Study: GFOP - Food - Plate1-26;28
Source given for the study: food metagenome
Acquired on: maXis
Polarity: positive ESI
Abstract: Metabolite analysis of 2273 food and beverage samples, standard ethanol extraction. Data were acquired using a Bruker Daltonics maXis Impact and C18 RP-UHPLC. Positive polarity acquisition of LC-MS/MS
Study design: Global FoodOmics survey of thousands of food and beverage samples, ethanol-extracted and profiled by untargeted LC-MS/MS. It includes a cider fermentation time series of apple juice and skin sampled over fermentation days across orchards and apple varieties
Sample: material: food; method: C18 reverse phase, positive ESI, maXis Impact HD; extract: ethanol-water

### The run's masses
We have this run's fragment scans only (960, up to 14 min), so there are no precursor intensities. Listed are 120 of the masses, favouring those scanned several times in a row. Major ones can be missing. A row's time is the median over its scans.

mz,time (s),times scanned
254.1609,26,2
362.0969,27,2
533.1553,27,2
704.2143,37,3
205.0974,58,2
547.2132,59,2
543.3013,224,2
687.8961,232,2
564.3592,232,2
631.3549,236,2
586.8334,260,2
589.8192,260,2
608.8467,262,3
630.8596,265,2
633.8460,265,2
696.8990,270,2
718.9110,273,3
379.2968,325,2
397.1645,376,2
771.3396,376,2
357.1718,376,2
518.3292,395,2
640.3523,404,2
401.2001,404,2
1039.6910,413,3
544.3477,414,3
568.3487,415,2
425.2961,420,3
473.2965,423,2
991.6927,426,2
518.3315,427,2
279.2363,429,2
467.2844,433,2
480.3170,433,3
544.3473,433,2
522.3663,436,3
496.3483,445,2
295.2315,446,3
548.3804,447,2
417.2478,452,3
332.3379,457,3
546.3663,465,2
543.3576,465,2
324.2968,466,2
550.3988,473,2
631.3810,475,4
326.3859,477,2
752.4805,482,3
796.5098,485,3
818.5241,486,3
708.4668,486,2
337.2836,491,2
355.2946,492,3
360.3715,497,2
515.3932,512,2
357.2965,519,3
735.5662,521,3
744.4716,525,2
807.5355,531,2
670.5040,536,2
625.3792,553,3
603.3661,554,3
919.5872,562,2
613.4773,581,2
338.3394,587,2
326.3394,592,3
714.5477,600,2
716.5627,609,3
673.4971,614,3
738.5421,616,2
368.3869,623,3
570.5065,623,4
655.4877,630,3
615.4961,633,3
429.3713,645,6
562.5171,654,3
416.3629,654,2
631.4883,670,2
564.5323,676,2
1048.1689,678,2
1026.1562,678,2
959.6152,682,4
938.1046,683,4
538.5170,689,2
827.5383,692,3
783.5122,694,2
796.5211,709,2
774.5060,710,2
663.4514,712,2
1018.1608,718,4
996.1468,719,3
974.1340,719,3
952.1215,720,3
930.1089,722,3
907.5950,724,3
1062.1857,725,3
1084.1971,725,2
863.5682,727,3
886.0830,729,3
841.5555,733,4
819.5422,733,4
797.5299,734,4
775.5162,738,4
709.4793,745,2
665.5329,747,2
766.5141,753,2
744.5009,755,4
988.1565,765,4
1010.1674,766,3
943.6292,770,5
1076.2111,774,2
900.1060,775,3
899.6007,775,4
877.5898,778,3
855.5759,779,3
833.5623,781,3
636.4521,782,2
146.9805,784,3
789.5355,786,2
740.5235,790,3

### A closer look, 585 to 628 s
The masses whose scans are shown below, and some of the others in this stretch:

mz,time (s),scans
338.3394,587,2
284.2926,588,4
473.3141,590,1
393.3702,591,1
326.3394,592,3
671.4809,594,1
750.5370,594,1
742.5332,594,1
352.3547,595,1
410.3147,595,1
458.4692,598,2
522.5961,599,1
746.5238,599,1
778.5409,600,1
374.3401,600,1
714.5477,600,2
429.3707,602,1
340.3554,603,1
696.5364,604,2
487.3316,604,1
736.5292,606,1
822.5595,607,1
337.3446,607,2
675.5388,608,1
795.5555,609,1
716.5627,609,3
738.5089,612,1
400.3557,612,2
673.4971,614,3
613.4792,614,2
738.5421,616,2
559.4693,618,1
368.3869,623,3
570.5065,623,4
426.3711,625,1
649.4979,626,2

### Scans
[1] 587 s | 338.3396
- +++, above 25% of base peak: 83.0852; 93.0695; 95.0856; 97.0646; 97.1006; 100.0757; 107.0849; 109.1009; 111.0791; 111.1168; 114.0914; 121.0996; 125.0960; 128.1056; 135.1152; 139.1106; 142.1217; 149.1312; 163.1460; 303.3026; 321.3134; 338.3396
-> Ion C22H44NO+, likely [M+H]+ of C22H43NO; structure open. Estimated probability 0.96. Likely class: Fatty Acyls.
Peak assignments: 83.0852: C6H11+; 93.0695: C7H9+; 95.0856: C7H11+; 97.0646: C6H9O+; 97.1006: C7H13+; 100.0757: C5H10NO+; 107.0849: C8H11+; 109.1009: C8H13+; 111.1168: C8H15+; 114.0914: C6H12NO+; 125.0960: C8H13O+; 139.1106: C9H15O+ loss of C13H29N; 142.1217: C8H16NO+ loss of C14H28; 303.3026: C22H39+ loss of H2O + NH3; 321.3134: C22H41O+ loss of NH3; 338.3396: C22H44NO+ precursor

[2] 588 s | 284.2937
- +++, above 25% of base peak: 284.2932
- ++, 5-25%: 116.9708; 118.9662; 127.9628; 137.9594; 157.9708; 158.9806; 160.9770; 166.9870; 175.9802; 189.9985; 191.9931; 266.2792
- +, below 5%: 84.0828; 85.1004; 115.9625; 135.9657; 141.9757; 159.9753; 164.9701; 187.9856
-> The ion is C18H38NO+. This scan alone may not settle the call.

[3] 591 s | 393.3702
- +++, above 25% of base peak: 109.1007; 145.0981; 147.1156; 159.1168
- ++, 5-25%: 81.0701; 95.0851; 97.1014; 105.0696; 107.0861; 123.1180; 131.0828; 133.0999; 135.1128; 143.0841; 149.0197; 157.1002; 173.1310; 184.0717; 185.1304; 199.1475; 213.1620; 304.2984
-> By mass alone: 159.1168 C12H15+, 123.1180 C9H15+, 107.0861 C8H11+, 105.0696 C8H9+, 97.1014 C7H13+, 81.0701 C6H9+.

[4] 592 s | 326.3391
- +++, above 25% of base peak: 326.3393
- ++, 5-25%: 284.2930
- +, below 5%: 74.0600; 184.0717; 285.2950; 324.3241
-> Tentative composition C21H44NO+. This scan alone may not settle the call. Estimated probability 0.80.
Peak assignments: 74.0600: C3H8NO+; 284.2930: C18H38NO+ loss of C3H6; 326.3393: C21H44NO+ precursor

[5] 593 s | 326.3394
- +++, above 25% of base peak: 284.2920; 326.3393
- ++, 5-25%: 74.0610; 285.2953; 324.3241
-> The ion is C21H44NO+. This scan alone may not settle the call.

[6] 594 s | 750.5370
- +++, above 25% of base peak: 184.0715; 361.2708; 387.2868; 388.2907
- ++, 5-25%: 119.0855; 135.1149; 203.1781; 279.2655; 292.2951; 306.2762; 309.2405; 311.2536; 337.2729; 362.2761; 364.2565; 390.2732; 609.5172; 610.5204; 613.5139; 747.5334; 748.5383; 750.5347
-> Tentative composition C43H77NO7P+. This scan alone may not settle the call.

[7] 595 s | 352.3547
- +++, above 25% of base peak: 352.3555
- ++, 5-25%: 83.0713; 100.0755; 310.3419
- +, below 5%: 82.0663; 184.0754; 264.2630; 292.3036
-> Tentative composition C23H46NO+. This scan alone may not settle the call. Estimated probability 0.68.
Peak assignments: 82.0663: C5H8N+; 100.0755: C5H10NO+; 352.3555: C23H46NO+ precursor

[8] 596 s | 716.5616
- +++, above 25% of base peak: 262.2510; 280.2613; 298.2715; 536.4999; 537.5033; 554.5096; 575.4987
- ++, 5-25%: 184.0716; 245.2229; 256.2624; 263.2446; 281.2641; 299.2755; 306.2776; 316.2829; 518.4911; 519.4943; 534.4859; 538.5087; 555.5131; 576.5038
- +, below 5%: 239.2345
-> Ion C40H78NO9+, likely [M+H]+ of C40H77NO9; structure open. Estimated probability 0.98. Likely class: Fatty Acyls.
Peak assignments: 256.2624: C16H34NO+; 262.2510: C18H32N+; 306.2776: C20H36NO+; 316.2829: C18H38NO3+; 518.4911: C34H64NO2+ loss of C6H14O7; 534.4859: C34H64NO3+ loss of C6H14O6; 536.4999: C34H66NO3+ loss of C6H12O6

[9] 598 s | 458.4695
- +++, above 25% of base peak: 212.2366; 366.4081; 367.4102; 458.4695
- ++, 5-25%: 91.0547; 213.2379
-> [M]+ of C32H60N; probably benzyl-didodecyl-methylazanium, CCCCCCCCCCCC[N+](C)(CCCCCCCCCCCC)Cc1ccccc1 or a near isomer. Estimated probability 0.76. Likely class: Benzene and substituted derivatives.
Peak assignments: 91.0547: C7H7+; 212.2366: C14H30N+; 366.4081: C25H52N+ loss of C7H8; 458.4695: C32H60N+ precursor

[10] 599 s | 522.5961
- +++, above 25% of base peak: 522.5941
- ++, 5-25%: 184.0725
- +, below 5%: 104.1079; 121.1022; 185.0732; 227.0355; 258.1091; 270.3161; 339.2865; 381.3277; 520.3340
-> By mass alone: 121.1022 C9H13+, 104.1079 C5H14NO+. Commonly read as 104.1079 (choline), though other structures fit.

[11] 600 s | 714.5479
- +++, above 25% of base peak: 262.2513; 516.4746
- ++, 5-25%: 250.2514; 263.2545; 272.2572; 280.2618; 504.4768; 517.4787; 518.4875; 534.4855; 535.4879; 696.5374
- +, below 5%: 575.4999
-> A weak lead: HexCer 34:2;O3, C40H75NO9, [M+H]+. Estimated probability 0.53.
Peak assignments: 250.2514: C17H32N+; 262.2513: C18H32N+; 272.2572: C16H34NO2+; 280.2618: C18H34NO+; 504.4768: C33H62NO2+; 534.4855: C34H64NO3+ loss of C6H12O6; 575.4999: C37H67O4+ loss of C3H9NO5; 696.5374: C40H74NO8+ loss of H2O

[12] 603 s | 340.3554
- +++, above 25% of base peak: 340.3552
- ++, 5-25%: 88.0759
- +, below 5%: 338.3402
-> Ion C22H46NO+, likely [M+H]+ of C22H45NO; structure open. This scan alone may not settle the call. Estimated probability 0.91.
Ranked candidates for C22H45NO [M+H]+: 0.13 4-octadecylmorpholine, CCCCCCCCCCCCCCCCCCN1CCOCC1; 0.87 something else
Peak assignments: 88.0759: C4H10NO+; 340.3552: C22H46NO+ precursor

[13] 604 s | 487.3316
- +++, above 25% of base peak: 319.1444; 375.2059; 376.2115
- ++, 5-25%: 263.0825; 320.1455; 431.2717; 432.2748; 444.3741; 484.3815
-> Ion C30H48O3P+, likely [M+H]+ of C30H47O3P; structure open. Estimated probability 0.95. Likely class: Benzene and substituted derivatives.
Ranked candidates for C30H47O3P [M+H]+: 0.08 CCP(=O)(Oc1ccc(C(C)(C)C)cc1C(C)(C)C)Oc1ccc(C(C)(C)C)cc1C(C)(C)C (in silico); 0.06 bis(2,4-ditert-butyl-6-methylphenyl) hydrogen phosphite, Cc1cc(C(C)(C)C)cc(C(C)(C)C)c1OP(O)Oc1c(C)cc(C(C)(C)C)cc1C(C)(C)C; 0.04 bis(2,4-ditert-butylphenyl) ethyl phosphite, CCOP(Oc1ccc(C(C)(C)C)cc1C(C)(C)C)Oc1ccc(C(C)(C)C)cc1C(C)(C)C; 0.04 bis(2,6-ditert-butyl-4-methylphenyl) hydrogen phosphite, Cc1cc(C(C)(C)C)c(OP(O)Oc2c(C(C)(C)C)cc(C)cc2C(C)(C)C)c(C(C)(C)C)c1; 0.78 something else
Peak assignments: 263.0825: C14H16O3P+; 319.1444: C18H24O3P+ loss of C12H24; 375.2059: C22H32O3P+ loss of C8H16; 431.2717: C26H40O3P+ loss of C4H8

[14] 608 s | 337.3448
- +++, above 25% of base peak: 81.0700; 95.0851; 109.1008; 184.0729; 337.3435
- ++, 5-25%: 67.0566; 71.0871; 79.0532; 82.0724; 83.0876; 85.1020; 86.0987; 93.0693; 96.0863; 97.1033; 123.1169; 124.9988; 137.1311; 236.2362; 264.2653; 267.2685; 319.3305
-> By mass alone: 123.1169 C9H15+, 85.1020 C6H13+, 81.0700 C6H9+.

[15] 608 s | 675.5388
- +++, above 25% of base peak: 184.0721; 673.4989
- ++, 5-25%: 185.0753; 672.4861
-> Ion C37H76N2O6P+, likely [M+H]+ of C37H75N2O6P; structure open. Estimated probability 0.98. Likely class: Sphingolipids.
Peak assignments: 184.0721: C5H15NO4P+

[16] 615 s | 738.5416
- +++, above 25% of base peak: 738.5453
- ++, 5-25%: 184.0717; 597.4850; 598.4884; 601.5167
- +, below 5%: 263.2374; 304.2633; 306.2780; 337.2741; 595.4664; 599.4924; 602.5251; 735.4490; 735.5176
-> The ion is C42H77NO7P+. Estimated probability 0.92. Likely class: Glycerophospholipids. This scan alone may not settle the call.
Peak assignments: 263.2374: C18H31O+; 304.2633: C20H34NO+; 306.2780: C20H36NO+; 337.2741: C21H37O3+; 601.5167: C39H69O4+ loss of C3H8NO3P; 602.5251: C35H73NO4P+ loss of C7H4O3; 738.5453: C42H77NO7P+ precursor

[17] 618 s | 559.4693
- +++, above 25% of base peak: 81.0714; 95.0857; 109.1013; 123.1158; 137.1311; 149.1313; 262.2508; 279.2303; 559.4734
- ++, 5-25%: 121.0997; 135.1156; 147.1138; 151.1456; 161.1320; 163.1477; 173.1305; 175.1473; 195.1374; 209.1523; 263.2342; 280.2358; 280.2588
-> By mass alone: 109.1013 C8H13+, 95.0857 C7H11+.

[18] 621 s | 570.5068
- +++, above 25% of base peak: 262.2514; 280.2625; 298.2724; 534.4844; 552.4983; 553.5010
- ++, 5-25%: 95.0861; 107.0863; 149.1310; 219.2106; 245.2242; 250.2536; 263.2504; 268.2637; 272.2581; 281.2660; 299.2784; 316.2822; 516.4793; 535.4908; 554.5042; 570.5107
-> Ion C34H68NO5+, likely [M+H]+ of C34H67NO5; structure open. Estimated probability 0.99.
Peak assignments: 95.0861: C7H11+; 107.0863: C8H11+; 219.2106: C16H27+; 250.2536: C17H32N+; 262.2514: C18H32N+; 268.2637: C17H34NO+; 272.2581: C16H34NO2+; 280.2625: C18H34NO+; 298.2724: C18H36NO2+; 516.4793: C34H62NO2+ loss of 3 H2O; 534.4844: C34H64NO3+ loss of 2 H2O; 552.4983: C34H66NO4+ loss of H2O; 570.5107: C34H68NO5+ precursor

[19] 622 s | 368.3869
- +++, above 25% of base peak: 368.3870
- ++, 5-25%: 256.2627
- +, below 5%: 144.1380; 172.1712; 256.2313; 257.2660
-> Tentatively N-octylhexadecanamide, CCCCCCCCCCCCCCCC(=O)NCCCCCCCC or a related isomer (C24H49NO, [M+H]+). Estimated probability 0.52. Likely class: Fatty Acyls.
Peak assignments: 144.1380: C8H18NO+; 256.2627: C16H34NO+ loss of C8H16; 368.3870: C24H50NO+ precursor

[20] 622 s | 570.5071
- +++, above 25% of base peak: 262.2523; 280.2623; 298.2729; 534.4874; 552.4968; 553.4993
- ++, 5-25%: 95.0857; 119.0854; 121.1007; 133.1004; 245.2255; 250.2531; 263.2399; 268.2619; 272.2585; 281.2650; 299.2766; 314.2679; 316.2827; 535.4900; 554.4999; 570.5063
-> Ion C34H68NO5+, likely [M+H]+ of C34H67NO5; structure open. Estimated probability 0.99.
Peak assignments: 95.0857: C7H11+; 119.0854: C9H11+; 121.1007: C9H13+; 133.1004: C10H13+; 245.2255: C18H29+; 250.2531: C17H32N+; 262.2523: C18H32N+; 268.2619: C17H34NO+; 272.2585: C16H34NO2+; 280.2623: C18H34NO+; 298.2729: C18H36NO2+; 314.2679: C18H36NO3+; 316.2827: C18H38NO3+; 534.4874: C34H64NO3+ loss of 2 H2O; 552.4968: C34H66NO4+ loss of H2O; 570.5063: C34H68NO5+ precursor

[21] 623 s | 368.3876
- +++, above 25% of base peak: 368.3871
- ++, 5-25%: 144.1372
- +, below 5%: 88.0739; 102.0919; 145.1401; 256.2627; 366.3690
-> Ion C24H50NO+, likely [M+H]+ of C24H49NO; structure open. Estimated probability 0.97.
Ranked candidates for C24H49NO [M+H]+: 0.45 N-hexadecyloctanamide, CCCCCCCCCCCCCCCCNC(=O)CCCCCCC; 0.55 something else
Peak assignments: 102.0919: C5H12NO+; 144.1372: C8H18NO+; 256.2627: C16H34NO+ loss of C8H16; 368.3871: C24H50NO+ precursor

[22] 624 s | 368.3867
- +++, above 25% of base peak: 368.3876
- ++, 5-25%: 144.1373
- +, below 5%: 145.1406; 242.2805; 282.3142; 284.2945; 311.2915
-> Tentative composition C24H50NO+. Estimated probability 0.63.
Ranked candidates: 0.10 N-hexyloctadecanamide, CCCCCCCCCCCCCCCCCC(=O)NCCCCCC as [M+H]+; 0.08 cethexonium, CCCCCCCCCCCCCCCC[N+](C)(C)C1CCCCC1O as [M]+; 0.82 something else
Peak assignments: 144.1373: C8H18NO+; 282.3142: C19H40N+ loss of C5H10O; 284.2945: C18H38NO+ loss of C6H12; 368.3876: C24H50NO+ precursor

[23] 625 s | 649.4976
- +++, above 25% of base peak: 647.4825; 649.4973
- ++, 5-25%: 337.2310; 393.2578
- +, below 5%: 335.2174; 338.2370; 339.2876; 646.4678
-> Tentative composition C37H70NaO7+.

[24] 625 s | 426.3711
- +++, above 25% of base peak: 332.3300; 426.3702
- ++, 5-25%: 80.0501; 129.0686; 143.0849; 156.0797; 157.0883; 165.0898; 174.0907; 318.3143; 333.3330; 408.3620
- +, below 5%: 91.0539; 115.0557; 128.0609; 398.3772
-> Tentative formulas, best first: C29H48NO+ 0.85. Top candidate: [M+H]+ of C29H47NO. Assuming C29H48NO+: fragments: 408.3620 C29H46N+, 398.3772 C28H48N+, 332.3300 C23H42N+, 318.3143 C22H40N+, 174.0907 C11H12NO+, 156.0797 C11H10N+, 143.0849 C11H11+, 115.0557 C9H7+, 91.0539 C7H7+, 80.0501 C5H6N+.

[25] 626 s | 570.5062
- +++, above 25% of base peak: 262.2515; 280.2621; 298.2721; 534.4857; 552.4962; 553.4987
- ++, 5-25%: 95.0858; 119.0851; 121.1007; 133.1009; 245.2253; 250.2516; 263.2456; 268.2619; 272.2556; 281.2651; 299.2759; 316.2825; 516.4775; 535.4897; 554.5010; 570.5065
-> Ion C34H68NO5+, likely [M+H]+ of C34H67NO5; structure open. Estimated probability 0.99.
Peak assignments: 95.0858: C7H11+; 119.0851: C9H11+; 121.1007: C9H13+; 133.1009: C10H13+; 245.2253: C18H29+; 250.2516: C17H32N+; 262.2515: C18H32N+; 268.2619: C17H34NO+; 280.2621: C18H34NO+; 298.2721: C18H36NO2+; 316.2825: C18H38NO3+; 516.4775: C34H62NO2+ loss of 3 H2O; 534.4857: C34H64NO3+ loss of 2 H2O; 552.4962: C34H66NO4+ loss of H2O; 570.5065: C34H68NO5+ precursor

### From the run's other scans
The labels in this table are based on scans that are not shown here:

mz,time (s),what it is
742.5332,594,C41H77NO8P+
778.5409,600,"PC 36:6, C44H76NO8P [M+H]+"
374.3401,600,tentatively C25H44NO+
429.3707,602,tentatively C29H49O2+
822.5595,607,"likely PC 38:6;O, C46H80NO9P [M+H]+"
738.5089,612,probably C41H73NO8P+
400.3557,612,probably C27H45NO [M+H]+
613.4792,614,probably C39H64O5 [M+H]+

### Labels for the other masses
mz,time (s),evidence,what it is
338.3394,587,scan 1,probably C22H43NO [M+H]+
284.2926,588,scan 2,probably C18H38NO+
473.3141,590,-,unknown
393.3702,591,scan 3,unknown
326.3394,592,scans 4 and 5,tentatively C21H44NO+
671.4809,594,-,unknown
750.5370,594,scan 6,tentatively C43H77NO7P+
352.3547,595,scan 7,tentatively C23H46NO+
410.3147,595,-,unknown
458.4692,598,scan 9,"likely benzyl-didodecyl-methylazanium or an isomer, C32H60N [M]+, usually a lab contaminant"
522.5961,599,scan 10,unknown
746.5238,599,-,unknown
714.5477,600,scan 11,"tentatively HexCer 34:2;O3, C40H75NO9 [M+H]+"
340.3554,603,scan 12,probably C22H45NO [M+H]+
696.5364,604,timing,probably [M+H-H2O]+ of the molecule that gives 714.5477 (tentatively HexCer 34:2;O3)
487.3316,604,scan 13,probably C30H47O3P [M+H]+
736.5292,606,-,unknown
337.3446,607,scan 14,unknown
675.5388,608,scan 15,probably C37H75N2O6P [M+H]+
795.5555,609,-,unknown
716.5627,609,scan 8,probably C40H77NO9 [M+H]+
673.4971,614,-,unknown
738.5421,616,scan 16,probably C42H77NO7P+
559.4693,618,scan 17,unknown
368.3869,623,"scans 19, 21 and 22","tentatively N-octylhexadecanamide or an isomer, C24H49NO [M+H]+, usually a lab contaminant"
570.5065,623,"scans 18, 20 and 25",probably C34H67NO5 [M+H]+
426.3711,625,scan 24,unknown
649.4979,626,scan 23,tentatively C37H70NaO7+

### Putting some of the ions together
- At 600 s, 2 masses probably come from one molecule, tentatively HexCer 34:2;O3 (C40H75NO9): 714.5477 [M+H]+ and 696.5364 [M+H-H2O]+.